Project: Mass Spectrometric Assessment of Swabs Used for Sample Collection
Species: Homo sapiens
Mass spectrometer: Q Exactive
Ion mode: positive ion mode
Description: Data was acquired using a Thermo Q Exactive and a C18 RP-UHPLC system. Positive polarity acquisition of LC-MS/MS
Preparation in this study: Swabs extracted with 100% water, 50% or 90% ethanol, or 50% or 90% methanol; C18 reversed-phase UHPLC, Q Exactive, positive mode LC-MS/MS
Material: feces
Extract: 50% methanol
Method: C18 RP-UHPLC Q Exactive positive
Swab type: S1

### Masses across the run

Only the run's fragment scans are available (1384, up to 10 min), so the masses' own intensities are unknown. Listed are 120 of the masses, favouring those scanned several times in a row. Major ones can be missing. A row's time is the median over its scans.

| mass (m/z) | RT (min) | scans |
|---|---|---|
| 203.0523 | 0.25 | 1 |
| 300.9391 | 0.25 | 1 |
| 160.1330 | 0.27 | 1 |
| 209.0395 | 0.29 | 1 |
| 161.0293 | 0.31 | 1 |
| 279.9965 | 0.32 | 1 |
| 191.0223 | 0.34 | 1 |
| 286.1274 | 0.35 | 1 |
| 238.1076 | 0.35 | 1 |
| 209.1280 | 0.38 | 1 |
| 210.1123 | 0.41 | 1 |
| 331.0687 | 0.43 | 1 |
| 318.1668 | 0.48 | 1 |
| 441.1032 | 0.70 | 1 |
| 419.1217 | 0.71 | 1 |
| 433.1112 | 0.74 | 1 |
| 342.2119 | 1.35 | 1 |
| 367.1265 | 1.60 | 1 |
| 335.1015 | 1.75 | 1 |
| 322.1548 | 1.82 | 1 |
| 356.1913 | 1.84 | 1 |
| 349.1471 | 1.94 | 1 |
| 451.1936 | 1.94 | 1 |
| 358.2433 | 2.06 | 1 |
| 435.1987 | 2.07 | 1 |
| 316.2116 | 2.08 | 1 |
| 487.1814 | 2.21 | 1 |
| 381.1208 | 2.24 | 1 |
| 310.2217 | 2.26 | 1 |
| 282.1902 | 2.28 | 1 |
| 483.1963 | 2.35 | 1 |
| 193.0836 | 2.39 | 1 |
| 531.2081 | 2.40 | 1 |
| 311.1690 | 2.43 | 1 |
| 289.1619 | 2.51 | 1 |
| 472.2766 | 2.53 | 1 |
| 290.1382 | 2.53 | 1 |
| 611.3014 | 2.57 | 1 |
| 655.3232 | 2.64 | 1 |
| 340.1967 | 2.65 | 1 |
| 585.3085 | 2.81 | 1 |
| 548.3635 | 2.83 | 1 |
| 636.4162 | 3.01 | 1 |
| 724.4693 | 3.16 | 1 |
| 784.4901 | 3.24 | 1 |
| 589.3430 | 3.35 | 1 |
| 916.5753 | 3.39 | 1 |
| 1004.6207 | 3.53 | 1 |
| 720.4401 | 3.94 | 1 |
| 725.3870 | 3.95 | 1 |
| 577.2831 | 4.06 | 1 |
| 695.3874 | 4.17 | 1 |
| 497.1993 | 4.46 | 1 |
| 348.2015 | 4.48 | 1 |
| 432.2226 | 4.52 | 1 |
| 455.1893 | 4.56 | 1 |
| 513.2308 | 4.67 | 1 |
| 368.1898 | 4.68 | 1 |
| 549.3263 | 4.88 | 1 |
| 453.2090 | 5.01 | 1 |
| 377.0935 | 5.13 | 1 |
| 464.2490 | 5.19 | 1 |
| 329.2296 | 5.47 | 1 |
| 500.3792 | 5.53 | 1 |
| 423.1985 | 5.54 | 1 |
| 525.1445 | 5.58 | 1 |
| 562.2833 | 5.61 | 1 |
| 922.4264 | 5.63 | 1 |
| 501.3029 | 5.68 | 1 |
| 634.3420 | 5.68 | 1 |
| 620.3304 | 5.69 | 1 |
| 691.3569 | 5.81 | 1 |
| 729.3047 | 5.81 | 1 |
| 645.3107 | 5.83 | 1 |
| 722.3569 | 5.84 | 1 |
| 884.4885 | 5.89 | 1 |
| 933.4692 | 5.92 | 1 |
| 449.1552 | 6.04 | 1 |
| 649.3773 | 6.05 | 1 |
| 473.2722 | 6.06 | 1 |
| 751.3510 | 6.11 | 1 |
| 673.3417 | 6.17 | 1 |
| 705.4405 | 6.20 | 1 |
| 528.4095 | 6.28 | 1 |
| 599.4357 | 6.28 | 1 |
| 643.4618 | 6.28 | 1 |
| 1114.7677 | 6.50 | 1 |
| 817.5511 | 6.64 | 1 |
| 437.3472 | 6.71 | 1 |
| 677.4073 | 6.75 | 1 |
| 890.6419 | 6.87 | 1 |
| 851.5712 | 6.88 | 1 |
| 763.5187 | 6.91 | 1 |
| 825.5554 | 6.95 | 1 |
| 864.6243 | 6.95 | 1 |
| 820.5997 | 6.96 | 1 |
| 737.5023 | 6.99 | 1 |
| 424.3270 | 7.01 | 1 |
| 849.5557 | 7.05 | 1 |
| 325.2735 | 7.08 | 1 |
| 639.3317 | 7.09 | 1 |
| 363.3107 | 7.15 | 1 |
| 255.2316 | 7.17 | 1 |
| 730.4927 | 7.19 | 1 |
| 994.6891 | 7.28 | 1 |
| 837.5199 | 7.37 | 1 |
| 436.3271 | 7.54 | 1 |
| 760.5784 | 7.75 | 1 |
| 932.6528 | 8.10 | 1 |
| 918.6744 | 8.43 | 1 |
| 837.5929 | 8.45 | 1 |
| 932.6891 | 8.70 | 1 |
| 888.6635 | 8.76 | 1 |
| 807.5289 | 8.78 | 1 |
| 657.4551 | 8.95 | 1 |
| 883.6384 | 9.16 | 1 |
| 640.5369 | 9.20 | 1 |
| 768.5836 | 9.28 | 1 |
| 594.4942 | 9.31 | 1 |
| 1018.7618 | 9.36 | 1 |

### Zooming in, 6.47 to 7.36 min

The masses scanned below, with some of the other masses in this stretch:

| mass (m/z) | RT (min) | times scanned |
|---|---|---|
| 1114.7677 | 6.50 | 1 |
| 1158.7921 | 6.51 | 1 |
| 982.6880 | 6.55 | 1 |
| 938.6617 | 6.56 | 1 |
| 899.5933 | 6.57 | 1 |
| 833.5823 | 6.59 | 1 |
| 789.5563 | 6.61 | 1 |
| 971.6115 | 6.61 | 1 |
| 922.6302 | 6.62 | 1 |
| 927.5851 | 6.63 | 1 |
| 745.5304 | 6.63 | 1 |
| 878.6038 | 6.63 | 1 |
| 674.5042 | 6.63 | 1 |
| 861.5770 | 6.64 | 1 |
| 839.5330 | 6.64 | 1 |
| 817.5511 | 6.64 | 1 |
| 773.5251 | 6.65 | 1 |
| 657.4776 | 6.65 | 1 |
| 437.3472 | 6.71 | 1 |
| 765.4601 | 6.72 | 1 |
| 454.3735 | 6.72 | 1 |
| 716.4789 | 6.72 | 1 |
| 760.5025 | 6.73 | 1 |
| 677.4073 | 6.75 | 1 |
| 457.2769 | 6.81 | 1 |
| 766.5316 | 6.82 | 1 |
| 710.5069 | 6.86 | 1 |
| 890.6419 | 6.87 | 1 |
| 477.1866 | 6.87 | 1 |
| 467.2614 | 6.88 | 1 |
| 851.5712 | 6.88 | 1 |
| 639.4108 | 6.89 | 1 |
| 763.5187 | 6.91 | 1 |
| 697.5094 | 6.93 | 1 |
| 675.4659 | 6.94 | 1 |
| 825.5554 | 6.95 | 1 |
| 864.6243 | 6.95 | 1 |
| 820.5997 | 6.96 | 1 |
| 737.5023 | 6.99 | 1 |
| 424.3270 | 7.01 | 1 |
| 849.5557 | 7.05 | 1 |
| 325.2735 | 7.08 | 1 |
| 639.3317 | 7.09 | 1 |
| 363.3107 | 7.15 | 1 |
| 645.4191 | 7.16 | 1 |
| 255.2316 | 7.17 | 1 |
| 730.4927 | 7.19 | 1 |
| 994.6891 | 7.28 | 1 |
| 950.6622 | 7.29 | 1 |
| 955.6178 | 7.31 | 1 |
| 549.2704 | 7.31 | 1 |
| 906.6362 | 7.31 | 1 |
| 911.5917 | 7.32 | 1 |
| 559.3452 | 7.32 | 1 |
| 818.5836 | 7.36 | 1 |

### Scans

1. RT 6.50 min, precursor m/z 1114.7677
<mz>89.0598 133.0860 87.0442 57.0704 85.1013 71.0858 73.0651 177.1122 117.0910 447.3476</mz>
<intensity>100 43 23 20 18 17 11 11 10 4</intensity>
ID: Best ion formula, uncertain: C53H112NO22+. (p = 0.65).
Structure candidates for C53H108O22 [M+NH4]+, most likely first: 32% CCCCCCCCCCCOCCOCCOCCOCCOCCOCCOCCOCCOCCOCCOCCOCCOCCOCCOCCOCCOCCOCCOCCOCCOCCO | 68% not listed
Assigned peaks: 57.0704 = C4H9+ | 71.0858 = C5H11+ | 73.0651 = C4H9O+ | 85.1013 = C6H13+ | 87.0442 = C4H7O2+ | 89.0598 = C4H9O2+ | 117.0910 = C6H13O2+ | 447.3476 = C28H47O4+

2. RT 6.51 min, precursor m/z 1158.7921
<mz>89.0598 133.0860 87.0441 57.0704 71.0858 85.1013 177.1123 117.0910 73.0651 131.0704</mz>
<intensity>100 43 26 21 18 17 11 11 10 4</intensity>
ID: Best ion formula, uncertain: C62H112NO18+. This ion alone may not settle the call. (p = 0.71).
Assigned peaks: 57.0704 = C4H9+ | 71.0858 = C5H11+ | 73.0651 = C4H9O+ | 85.1013 = C6H13+ | 87.0441 = C4H7O2+ | 117.0910 = C6H13O2+ | 131.0704 = C6H11O3+

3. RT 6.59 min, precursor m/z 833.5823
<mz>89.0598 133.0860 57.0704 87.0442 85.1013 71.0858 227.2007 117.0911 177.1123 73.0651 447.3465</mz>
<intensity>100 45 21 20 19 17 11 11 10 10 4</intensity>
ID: [M+H]+ of C41H84O16; a weak lead is CCCCCCCCCCCOCCOCCOCCOCCOCCOCCOCCOCCOCCOCCOCCOCCOCCOCCOCCO or something close to it. (p = 0.51).
Structure candidates for C41H84O16 [M+H]+, most likely first: 34% CCCCCCCCCCCOCCOCCOCCOCCOCCOCCOCCOCCOCCOCCOCCOCCOCCOCCOCCO | 66% not listed
Assigned peaks: 57.0704 = C4H9+ | 71.0858 = C5H11+ | 73.0651 = C4H9O+ | 85.1013 = C6H13+ | 87.0442 = C4H7O2+ | 89.0598 = C4H9O2+ | 117.0911 = C6H13O2+ | 227.2007 = C14H27O2+ | 447.3465 = C28H47O4+

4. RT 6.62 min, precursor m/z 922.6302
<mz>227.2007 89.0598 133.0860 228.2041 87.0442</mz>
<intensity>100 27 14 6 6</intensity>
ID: [M+NH4]+ of C44H88O18; a weak lead is CCCCCCCCCCCC(=O)OCCOCCOCCOCCOCCOCCOCCOCCOCCOCCOCCOCCOCCOCCOCCOCCO or something close to it. (p = 0.53). Likely class: Fatty Acyls.
Assigned peaks: 87.0442 = C4H7O2+ | 89.0598 = C4H9O2+ | 227.2007 = C14H27O2+

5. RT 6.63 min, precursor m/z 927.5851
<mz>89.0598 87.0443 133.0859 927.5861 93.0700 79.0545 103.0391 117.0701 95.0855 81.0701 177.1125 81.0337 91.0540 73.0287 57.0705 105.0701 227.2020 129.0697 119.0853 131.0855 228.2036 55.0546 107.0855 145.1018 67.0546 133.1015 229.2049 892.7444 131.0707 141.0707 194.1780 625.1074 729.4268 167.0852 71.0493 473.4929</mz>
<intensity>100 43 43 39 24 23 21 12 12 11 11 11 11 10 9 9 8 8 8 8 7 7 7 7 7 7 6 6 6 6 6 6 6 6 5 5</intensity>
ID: Comes out with scan 4, and the two masses fit one molecule, C44H88O18, as [M+NH4]+ there and [M+Na]+ here. The ion is then C44H88NaO18+.
Assigned peaks: 55.0546 = C4H7+ | 57.0705 = C4H9+ | 67.0546 = C5H7+ | 71.0493 = C4H7O+ | 73.0287 = C3H5O2+ | 79.0545 = C6H7+ | 81.0337 = C5H5O+ | 81.0701 = C6H9+ | 87.0443 = C4H7O2+ | 89.0598 = C4H9O2+ | 91.0540 = C7H7+ | 93.0700 = C7H9+ | 95.0855 = C7H11+ | 103.0391 = C4H7O3+ | 105.0701 = C8H9+ | 107.0855 = C8H11+ | 117.0701 = C9H9+ | 119.0853 = C9H11+ | 129.0697 = C10H9+ | 131.0707 = C6H11O3+ | 131.0855 = C10H11+ | 141.0707 = C11H9+ | 145.1018 = C11H13+ | 167.0852 = C13H11+ | 927.5861 = precursor

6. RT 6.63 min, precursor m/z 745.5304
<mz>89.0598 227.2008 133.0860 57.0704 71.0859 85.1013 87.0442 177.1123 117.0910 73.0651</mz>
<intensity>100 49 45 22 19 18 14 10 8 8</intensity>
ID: Best ion formula, uncertain: C37H77O14+. (p = 0.83). Likely class: Organooxygen compounds.
Assigned peaks: 57.0704 = C4H9+ | 71.0859 = C5H11+ | 73.0651 = C4H9O+ | 85.1013 = C6H13+ | 87.0442 = C4H7O2+ | 89.0598 = C4H9O2+ | 117.0910 = C6H13O2+ | 227.2008 = C14H27O2+

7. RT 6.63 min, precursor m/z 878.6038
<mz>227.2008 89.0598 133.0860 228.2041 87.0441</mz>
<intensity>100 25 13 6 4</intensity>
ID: Likely CCCCCCCCCCCC(=O)OCCOCCOCCOCCOCCOCCOCCOCCOCCOCCOCCOCCOCCOCCOCCO or a close isomer (C42H84O17, [M+NH4]+). (p = 0.75). Likely class: Fatty Acyls.
Assigned peaks: 87.0441 = C4H7O2+ | 89.0598 = C4H9O2+ | 227.2008 = C14H27O2+

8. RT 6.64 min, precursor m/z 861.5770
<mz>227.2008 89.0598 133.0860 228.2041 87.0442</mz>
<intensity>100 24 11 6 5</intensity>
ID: Comes out with scan 7, and the two masses fit one molecule, C42H84O17, as [M+NH4]+ there and [M+H]+ here. [M+H]+ of C42H84O17; a weak lead is CCCCCCCCCCCC(=O)OCCOCCOCCOCCOCCOCCOCCOCCOCCOCCOCCOCCOCCOCCOCCO or something close to it. (p = 0.61).
Assigned peaks: 87.0442 = C4H7O2+ | 89.0598 = C4H9O2+ | 227.2008 = C14H27O2+

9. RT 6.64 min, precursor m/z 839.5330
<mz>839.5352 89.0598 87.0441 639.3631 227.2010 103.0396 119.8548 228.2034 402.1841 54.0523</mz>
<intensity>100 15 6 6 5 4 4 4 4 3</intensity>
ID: [M+Na]+ of C40H80O16; a weak lead is CCCCCCCCCCCC(=O)OCCOCCOCCOCCOCCOCCOCCOCCOCCOCCOCCOCCOCCOCCO or something close to it. (p = 0.54).
Assigned peaks: 87.0441 = C4H7O2+ | 89.0598 = C4H9O2+ | 103.0396 = C4H7O3+ | 227.2010 = C14H27O2+ | 839.5352 = precursor

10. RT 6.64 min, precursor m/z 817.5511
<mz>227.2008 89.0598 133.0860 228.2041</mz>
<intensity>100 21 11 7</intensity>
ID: Elutes with scan 9, and the two masses fit one molecule, C40H80O16, as [M+Na]+ there and [M+H]+ here. [M+H]+ of C40H80O16; a weak lead is CCCCCCCCCCCC(=O)OCCOCCOCCOCCOCCOCCOCCOCCOCCOCCOCCOCCOCCOCCO or something close to it. (p = 0.66).
Assigned peaks: 89.0598 = C4H9O2+ | 227.2008 = C14H27O2+

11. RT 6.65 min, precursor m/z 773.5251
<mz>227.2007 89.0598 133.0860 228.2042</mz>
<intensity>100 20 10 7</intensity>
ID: Likely CCCCCCCCCCCC(=O)OCCOCCOCCOCCOCCOCCOCCOCCOCCOCCOCCOCCOCCO or a close isomer (C38H76O15, [M+H]+). (p = 0.73).
Assigned peaks: 89.0598 = C4H9O2+ | 227.2007 = C14H27O2+

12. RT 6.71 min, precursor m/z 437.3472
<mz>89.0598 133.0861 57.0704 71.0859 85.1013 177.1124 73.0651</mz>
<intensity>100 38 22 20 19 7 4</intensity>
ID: [M+H]+ of C23H48O7; a weak lead is CCCCCCCCCCCOCCOCCOCCOCCOCCOCCO or something close to it. (p = 0.60).
Assigned peaks: 57.0704 = C4H9+ | 71.0859 = C5H11+ | 73.0651 = C4H9O+ | 85.1013 = C6H13+ | 89.0598 = C4H9O2+

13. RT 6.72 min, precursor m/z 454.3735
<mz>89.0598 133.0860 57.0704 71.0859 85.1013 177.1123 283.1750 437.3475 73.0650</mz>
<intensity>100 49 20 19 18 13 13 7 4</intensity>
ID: Appears at about the same time as scan 12, and together they fit one molecule, C23H48O7, as [M+H]+ there and [M+NH4]+ here. [M+NH4]+ of C23H48O7; a weak lead is CCCCCCCCCCCOCCOCCOCCOCCOCCOCCO or something close to it. (p = 0.67). Likely class: Organooxygen compounds.
Assigned peaks: 57.0704 = C4H9+ | 71.0859 = C5H11+ | 73.0650 = C4H9O+ | 85.1013 = C6H13+ | 89.0598 = C4H9O2+ | 283.1750 = C12H27O7+ | 437.3475 = C23H49O7+

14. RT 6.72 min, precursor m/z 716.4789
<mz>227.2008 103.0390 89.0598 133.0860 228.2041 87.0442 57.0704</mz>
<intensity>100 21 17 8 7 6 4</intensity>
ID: [M+NH4]+ of C34H66O14; a weak lead is CCCCCCCCCCCC(=O)OCCOCCOCCOCCOCCOCCOCCOCCOCCOCCOCC(=O)O or something close to it. (p = 0.64). Likely class: Carboxylic acids and derivatives.
Assigned peaks: 57.0704 = C4H9+ | 87.0442 = C4H7O2+ | 89.0598 = C4H9O2+ | 103.0390 = C4H7O3+ | 227.2008 = C14H27O2+

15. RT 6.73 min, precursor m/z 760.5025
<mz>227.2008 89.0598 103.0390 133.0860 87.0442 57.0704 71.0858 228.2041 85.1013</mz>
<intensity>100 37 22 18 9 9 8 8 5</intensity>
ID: [M+NH4]+ of C36H70O15; a weak lead is CCCCCCCCCCCC(=O)OCCOCCOCCOCCOCCOCCOCCOCCOCCOCCOCCOCC(=O)O or something close to it. (p = 0.66). Likely class: Carboxylic acids and derivatives.
Assigned peaks: 57.0704 = C4H9+ | 71.0858 = C5H11+ | 85.1013 = C6H13+ | 87.0442 = C4H7O2+ | 89.0598 = C4H9O2+ | 103.0390 = C4H7O3+ | 227.2008 = C14H27O2+

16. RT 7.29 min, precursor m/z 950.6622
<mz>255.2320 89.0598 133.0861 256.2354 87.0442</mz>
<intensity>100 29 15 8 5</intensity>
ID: Likely CCCCCCCCCCCCCC(=O)OCCOCCOCCOCCOCCOCCOCCOCCOCCOCCOCCOCCOCCOCCOCCOCCO or a close isomer (C46H92O18, [M+NH4]+). (p = 0.75). Likely class: Fatty Acyls.
Assigned peaks: 87.0442 = C4H7O2+ | 89.0598 = C4H9O2+ | 255.2320 = C16H31O2+

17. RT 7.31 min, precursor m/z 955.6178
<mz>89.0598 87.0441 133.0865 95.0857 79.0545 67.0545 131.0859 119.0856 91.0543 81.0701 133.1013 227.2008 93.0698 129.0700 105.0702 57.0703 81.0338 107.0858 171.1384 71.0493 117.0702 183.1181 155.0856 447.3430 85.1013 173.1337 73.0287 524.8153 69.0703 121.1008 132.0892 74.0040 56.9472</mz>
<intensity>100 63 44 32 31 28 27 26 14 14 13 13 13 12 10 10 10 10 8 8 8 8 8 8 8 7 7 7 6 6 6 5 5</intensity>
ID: Appears at about the same time as scan 16, and the two masses fit one molecule, C46H92O18, as [M+NH4]+ there and [M+Na]+ here. [M+Na]+ of C46H92O18; a weak lead is CCCCCCCCCCCCCC(=O)OCCOCCOCCOCCOCCOCCOCCOCCOCCOCCOCCOCCOCCOCCOCCOCCO or something close to it. (p = 0.70). Likely class: Fatty Acyls. This ion alone may not settle the call.
Assigned peaks: 57.0703 = C4H9+ | 67.0545 = C5H7+ | 69.0703 = C5H9+ | 71.0493 = C4H7O+ | 73.0287 = C3H5O2+ | 79.0545 = C6H7+ | 81.0338 = C5H5O+ | 81.0701 = C6H9+ | 85.1013 = C6H13+ | 87.0441 = C4H7O2+ | 89.0598 = C4H9O2+ | 91.0543 = C7H7+ | 93.0698 = C7H9+ | 95.0857 = C7H11+ | 105.0702 = C8H9+ | 107.0858 = C8H11+ | 117.0702 = C9H9+ | 119.0856 = C9H11+ | 121.1008 = C9H13+ | 129.0700 = C10H9+ | 131.0859 = C10H11+ | 155.0856 = C12H11+ | 171.1384 = C10H19O2+ | 227.2008 = C14H27O2+

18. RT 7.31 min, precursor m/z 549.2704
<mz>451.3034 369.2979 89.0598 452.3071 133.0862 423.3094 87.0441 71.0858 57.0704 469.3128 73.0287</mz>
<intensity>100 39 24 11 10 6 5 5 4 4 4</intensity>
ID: By mass alone: 89.0598 C4H9O2+. Formula candidates: C24H46NaO10S+ 0.08.

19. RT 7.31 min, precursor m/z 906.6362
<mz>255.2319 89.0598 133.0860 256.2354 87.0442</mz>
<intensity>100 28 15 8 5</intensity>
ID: Likely CCCCCCCCCCCCCC(=O)OCCOCCOCCOCCOCCOCCOCCOCCOCCOCCOCCOCCOCCOCCOCCO or a close isomer (C44H88O17, [M+NH4]+). (p = 0.77). Likely class: Fatty Acyls.
Assigned peaks: 87.0442 = C4H7O2+ | 89.0598 = C4H9O2+ | 255.2319 = C16H31O2+

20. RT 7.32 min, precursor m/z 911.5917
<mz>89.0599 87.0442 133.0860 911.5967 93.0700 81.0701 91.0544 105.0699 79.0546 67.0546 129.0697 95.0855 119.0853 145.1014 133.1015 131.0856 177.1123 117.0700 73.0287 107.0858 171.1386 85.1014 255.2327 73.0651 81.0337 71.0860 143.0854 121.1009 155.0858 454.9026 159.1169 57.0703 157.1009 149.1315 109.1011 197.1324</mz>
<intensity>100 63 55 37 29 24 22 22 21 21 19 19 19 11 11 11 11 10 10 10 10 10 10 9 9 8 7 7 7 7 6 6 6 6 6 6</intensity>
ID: Comes out with scan 19, and the two masses fit one molecule, C44H88O17, as [M+NH4]+ there and [M+Na]+ here. Likely CCCCCCCCCCCCCC(=O)OCCOCCOCCOCCOCCOCCOCCOCCOCCOCCOCCOCCOCCOCCOCCO or a close isomer (C44H88O17, [M+Na]+). This ion alone may not settle the call. (p = 0.73).
Assigned peaks: 57.0703 = C4H9+ | 67.0546 = C5H7+ | 71.0860 = C5H11+ | 73.0287 = C3H5O2+ | 73.0651 = C4H9O+ | 79.0546 = C6H7+ | 81.0337 = C5H5O+ | 81.0701 = C6H9+ | 85.1014 = C6H13+ | 87.0442 = C4H7O2+ | 89.0599 = C4H9O2+ | 91.0544 = C7H7+ | 93.0700 = C7H9+ | 95.0855 = C7H11+ | 105.0699 = C8H9+ | 107.0858 = C8H11+ | 109.1011 = C8H13+ | 117.0700 = C9H9+ | 119.0853 = C9H11+ | 121.1009 = C9H13+ | 129.0697 = C10H9+ | 131.0856 = C10H11+ | 143.0854 = C11H11+ | 145.1014 = C11H13+ | 155.0858 = C12H11+ | 157.1009 = C12H13+ | 159.1169 = C12H15+ | 171.1386 = C10H19O2+ | 197.1324 = C15H17+ | 255.2327 = C16H31O2+ | 911.5967 = precursor

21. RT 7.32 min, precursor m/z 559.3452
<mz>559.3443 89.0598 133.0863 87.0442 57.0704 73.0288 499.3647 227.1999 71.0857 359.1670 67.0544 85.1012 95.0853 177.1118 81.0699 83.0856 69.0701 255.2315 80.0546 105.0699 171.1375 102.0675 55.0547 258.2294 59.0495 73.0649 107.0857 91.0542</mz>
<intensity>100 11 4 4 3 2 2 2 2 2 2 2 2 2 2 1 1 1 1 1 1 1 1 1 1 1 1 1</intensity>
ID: By mass alone: 107.0857 C8H11+, 105.0699 C8H9+, 95.0853 C7H11+, 89.0598 C4H9O2+, 87.0442 C4H7O2+, 85.1012 C6H13+, 83.0856 C6H11+, 81.0699 C6H9+, 73.0649 C4H9O+, 73.0288 C3H5O2+, 71.0857 C5H11+, 69.0701 C5H9+, 67.0544 C5H7+, 59.0495 C3H7O+, 57.0704 C4H9+, 55.0547 C4H7+. Formula candidates: C29H51O10+ 0.25.

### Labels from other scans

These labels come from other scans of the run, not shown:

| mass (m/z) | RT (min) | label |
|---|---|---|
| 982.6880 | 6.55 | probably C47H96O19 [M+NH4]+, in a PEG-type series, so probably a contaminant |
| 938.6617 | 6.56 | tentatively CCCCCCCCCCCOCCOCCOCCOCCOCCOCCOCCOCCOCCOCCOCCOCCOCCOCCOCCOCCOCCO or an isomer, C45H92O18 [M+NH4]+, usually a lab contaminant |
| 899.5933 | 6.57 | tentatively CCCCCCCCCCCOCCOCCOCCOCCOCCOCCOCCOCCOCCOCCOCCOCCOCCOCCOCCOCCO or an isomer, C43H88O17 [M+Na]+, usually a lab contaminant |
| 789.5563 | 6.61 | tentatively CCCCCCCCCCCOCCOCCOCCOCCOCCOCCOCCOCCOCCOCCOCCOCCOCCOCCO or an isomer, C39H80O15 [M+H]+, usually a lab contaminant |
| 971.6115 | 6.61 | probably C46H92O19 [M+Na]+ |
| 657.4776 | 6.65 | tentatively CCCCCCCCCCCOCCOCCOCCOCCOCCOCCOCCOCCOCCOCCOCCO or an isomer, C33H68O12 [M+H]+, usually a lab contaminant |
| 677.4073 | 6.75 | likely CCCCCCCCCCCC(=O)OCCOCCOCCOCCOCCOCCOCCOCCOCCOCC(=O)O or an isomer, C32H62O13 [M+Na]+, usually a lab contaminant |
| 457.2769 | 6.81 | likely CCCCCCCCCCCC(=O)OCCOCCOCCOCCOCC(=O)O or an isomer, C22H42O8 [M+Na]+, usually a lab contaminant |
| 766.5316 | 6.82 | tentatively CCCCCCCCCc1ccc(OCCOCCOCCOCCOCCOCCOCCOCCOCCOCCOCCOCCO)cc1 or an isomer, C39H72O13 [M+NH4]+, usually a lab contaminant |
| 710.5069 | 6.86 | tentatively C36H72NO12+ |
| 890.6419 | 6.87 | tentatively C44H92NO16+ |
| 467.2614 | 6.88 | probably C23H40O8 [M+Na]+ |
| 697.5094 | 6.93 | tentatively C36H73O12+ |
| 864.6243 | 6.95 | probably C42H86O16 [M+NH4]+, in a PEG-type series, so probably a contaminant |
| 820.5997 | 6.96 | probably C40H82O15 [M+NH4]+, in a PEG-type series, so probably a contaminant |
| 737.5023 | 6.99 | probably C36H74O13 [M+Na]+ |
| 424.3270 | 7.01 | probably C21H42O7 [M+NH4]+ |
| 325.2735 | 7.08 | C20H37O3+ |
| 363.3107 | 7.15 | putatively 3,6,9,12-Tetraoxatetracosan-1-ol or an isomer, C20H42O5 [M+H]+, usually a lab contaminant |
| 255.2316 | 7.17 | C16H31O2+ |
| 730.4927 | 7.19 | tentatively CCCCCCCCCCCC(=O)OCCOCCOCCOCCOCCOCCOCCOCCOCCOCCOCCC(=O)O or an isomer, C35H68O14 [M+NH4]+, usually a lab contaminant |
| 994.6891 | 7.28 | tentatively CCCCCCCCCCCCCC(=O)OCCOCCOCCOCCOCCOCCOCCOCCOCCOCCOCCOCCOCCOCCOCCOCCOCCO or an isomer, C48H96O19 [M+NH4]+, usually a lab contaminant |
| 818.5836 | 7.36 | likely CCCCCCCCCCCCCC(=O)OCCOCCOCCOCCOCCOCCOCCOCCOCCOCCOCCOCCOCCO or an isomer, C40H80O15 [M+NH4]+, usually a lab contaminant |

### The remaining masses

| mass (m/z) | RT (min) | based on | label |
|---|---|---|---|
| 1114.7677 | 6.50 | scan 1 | tentatively C53H112NO22+ |
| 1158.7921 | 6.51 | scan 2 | tentatively C62H112NO18+ |
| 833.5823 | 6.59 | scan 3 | tentatively CCCCCCCCCCCOCCOCCOCCOCCOCCOCCOCCOCCOCCOCCOCCOCCOCCOCCOCCO or an isomer, C41H84O16 [M+H]+, usually a lab contaminant |
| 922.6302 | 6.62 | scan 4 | tentatively CCCCCCCCCCCC(=O)OCCOCCOCCOCCOCCOCCOCCOCCOCCOCCOCCOCCOCCOCCOCCOCCO or an isomer, C44H88O18 [M+NH4]+, usually a lab contaminant |
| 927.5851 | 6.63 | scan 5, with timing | probably [M+Na]+ of the molecule that gives 922.6302 (C44H88O18), usually a lab contaminant |
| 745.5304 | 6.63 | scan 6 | tentatively C37H77O14+ |
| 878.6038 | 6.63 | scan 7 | likely CCCCCCCCCCCC(=O)OCCOCCOCCOCCOCCOCCOCCOCCOCCOCCOCCOCCOCCOCCOCCO or an isomer, C42H84O17 [M+NH4]+, usually a lab contaminant |
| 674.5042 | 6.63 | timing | probably [M+NH4]+ of the molecule that gives 657.4776 (C33H68O12), usually a lab contaminant |
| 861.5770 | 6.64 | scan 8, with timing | probably [M+H]+ of the molecule that gives 878.6038 (C42H84O17), usually a lab contaminant |
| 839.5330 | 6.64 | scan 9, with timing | probably [M+Na]+ of the molecule that gives 817.5511 (C40H80O16), usually a lab contaminant |
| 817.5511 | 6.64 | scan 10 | tentatively CCCCCCCCCCCC(=O)OCCOCCOCCOCCOCCOCCOCCOCCOCCOCCOCCOCCOCCOCCO or an isomer, C40H80O16 [M+H]+, usually a lab contaminant |
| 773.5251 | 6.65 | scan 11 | likely CCCCCCCCCCCC(=O)OCCOCCOCCOCCOCCOCCOCCOCCOCCOCCOCCOCCOCCO or an isomer, C38H76O15 [M+H]+, usually a lab contaminant |
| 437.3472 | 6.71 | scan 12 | tentatively CCCCCCCCCCCOCCOCCOCCOCCOCCOCCO or an isomer, C23H48O7 [M+H]+, usually a lab contaminant |
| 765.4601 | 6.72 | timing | probably [M+Na]+ of the molecule that gives 760.5025 (C36H70O15), usually a lab contaminant |
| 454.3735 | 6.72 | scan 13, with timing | probably [M+NH4]+ of the molecule that gives 437.3472 (tentatively CCCCCCCCCCCOCCOCCOCCOCCOCCOCCO or an isomer), usually a lab contaminant |
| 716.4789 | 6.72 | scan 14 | tentatively CCCCCCCCCCCC(=O)OCCOCCOCCOCCOCCOCCOCCOCCOCCOCCOCC(=O)O or an isomer, C34H66O14 [M+NH4]+, usually a lab contaminant |
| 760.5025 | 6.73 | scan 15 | tentatively CCCCCCCCCCCC(=O)OCCOCCOCCOCCOCCOCCOCCOCCOCCOCCOCCOCC(=O)O or an isomer, C36H70O15 [M+NH4]+, usually a lab contaminant |
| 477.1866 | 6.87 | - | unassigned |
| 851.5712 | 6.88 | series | likely an ethoxylated polymer, in a series with steps of C2H4O |
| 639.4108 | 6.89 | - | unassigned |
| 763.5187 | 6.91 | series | likely an ethoxylated polymer, in a series with steps of C2H4O |
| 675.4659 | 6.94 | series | likely an ethoxylated polymer, in a series with steps of C2H4O |
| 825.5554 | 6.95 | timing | probably [M+Na]+ of the molecule that gives 820.5997 (C40H82O15), in a PEG-type series, so probably a contaminant |
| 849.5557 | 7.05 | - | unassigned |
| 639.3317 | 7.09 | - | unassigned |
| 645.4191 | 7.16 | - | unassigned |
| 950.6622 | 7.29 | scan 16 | likely CCCCCCCCCCCCCC(=O)OCCOCCOCCOCCOCCOCCOCCOCCOCCOCCOCCOCCOCCOCCOCCOCCO or an isomer, C46H92O18 [M+NH4]+, usually a lab contaminant |
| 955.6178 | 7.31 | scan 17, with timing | probably [M+Na]+ of the molecule that gives 950.6622 (C46H92O18), usually a lab contaminant |
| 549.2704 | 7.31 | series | likely an ethoxylated polymer, in a series with steps of C2H4O |
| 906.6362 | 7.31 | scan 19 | likely CCCCCCCCCCCCCC(=O)OCCOCCOCCOCCOCCOCCOCCOCCOCCOCCOCCOCCOCCOCCOCCO or an isomer, C44H88O17 [M+NH4]+, usually a lab contaminant |
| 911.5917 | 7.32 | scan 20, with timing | probably [M+Na]+ of the molecule that gives 906.6362 (C44H88O17), usually a lab contaminant |
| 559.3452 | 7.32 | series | likely an ethoxylated polymer, in a series with steps of C2H4O |

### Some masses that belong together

- At 6.62 min, 2 masses probably come from one molecule, tentatively CCCCCCCCCCCC(=O)OCCOCCOCCOCCOCCOCCOCCOCCOCCOCCOCCOCCOCCOCCOCCOCCO or an isomer (C44H88O18), usually a lab contaminant: 922.6302 [M+NH4]+ and 927.5851 [M+Na]+.
- At 6.63 min, 2 masses probably come from one molecule, likely CCCCCCCCCCCC(=O)OCCOCCOCCOCCOCCOCCOCCOCCOCCOCCOCCOCCOCCOCCOCCO or an isomer (C42H84O17), usually a lab contaminant: 878.6038 [M+NH4]+ and 861.5770 [M+H]+.
- At 6.64 min, 2 masses probably come from one molecule, tentatively CCCCCCCCCCCC(=O)OCCOCCOCCOCCOCCOCCOCCOCCOCCOCCOCCOCCOCCOCCO or an isomer (C40H80O16), usually a lab contaminant: 817.5511 [M+H]+ and 839.5330 [M+Na]+.
- At 6.65 min, 2 masses probably come from one molecule, tentatively CCCCCCCCCCCOCCOCCOCCOCCOCCOCCOCCOCCOCCOCCOCCO or an isomer (C33H68O12), usually a lab contaminant: 657.4776 [M+H]+ and 674.5042 [M+NH4]+.
- At 6.71 min, 2 masses probably come from one molecule, tentatively CCCCCCCCCCCOCCOCCOCCOCCOCCOCCO or an isomer (C23H48O7), usually a lab contaminant: 437.3472 [M+H]+ and 454.3735 [M+NH4]+.
- At 6.73 min, 2 masses probably come from one molecule, tentatively CCCCCCCCCCCC(=O)OCCOCCOCCOCCOCCOCCOCCOCCOCCOCCOCCOCC(=O)O or an isomer (C36H70O15), usually a lab contaminant: 760.5025 [M+NH4]+ and 765.4601 [M+Na]+.
- At 6.96 min, 2 masses probably come from one molecule, C40H82O15, in a PEG-type series, so probably a contaminant: 820.5997 [M+NH4]+ and 825.5554 [M+Na]+.
- At 7.29 min, 2 masses probably come from one molecule, likely CCCCCCCCCCCCCC(=O)OCCOCCOCCOCCOCCOCCOCCOCCOCCOCCOCCOCCOCCOCCOCCOCCO or an isomer (C46H92O18), usually a lab contaminant: 950.6622 [M+NH4]+ and 955.6178 [M+Na]+.
- At 7.31 min, 2 masses probably come from one molecule, likely CCCCCCCCCCCCCC(=O)OCCOCCOCCOCCOCCOCCOCCOCCOCCOCCOCCOCCOCCOCCOCCO or an isomer (C44H88O17), usually a lab contaminant: 906.6362 [M+NH4]+ and 911.5917 [M+Na]+.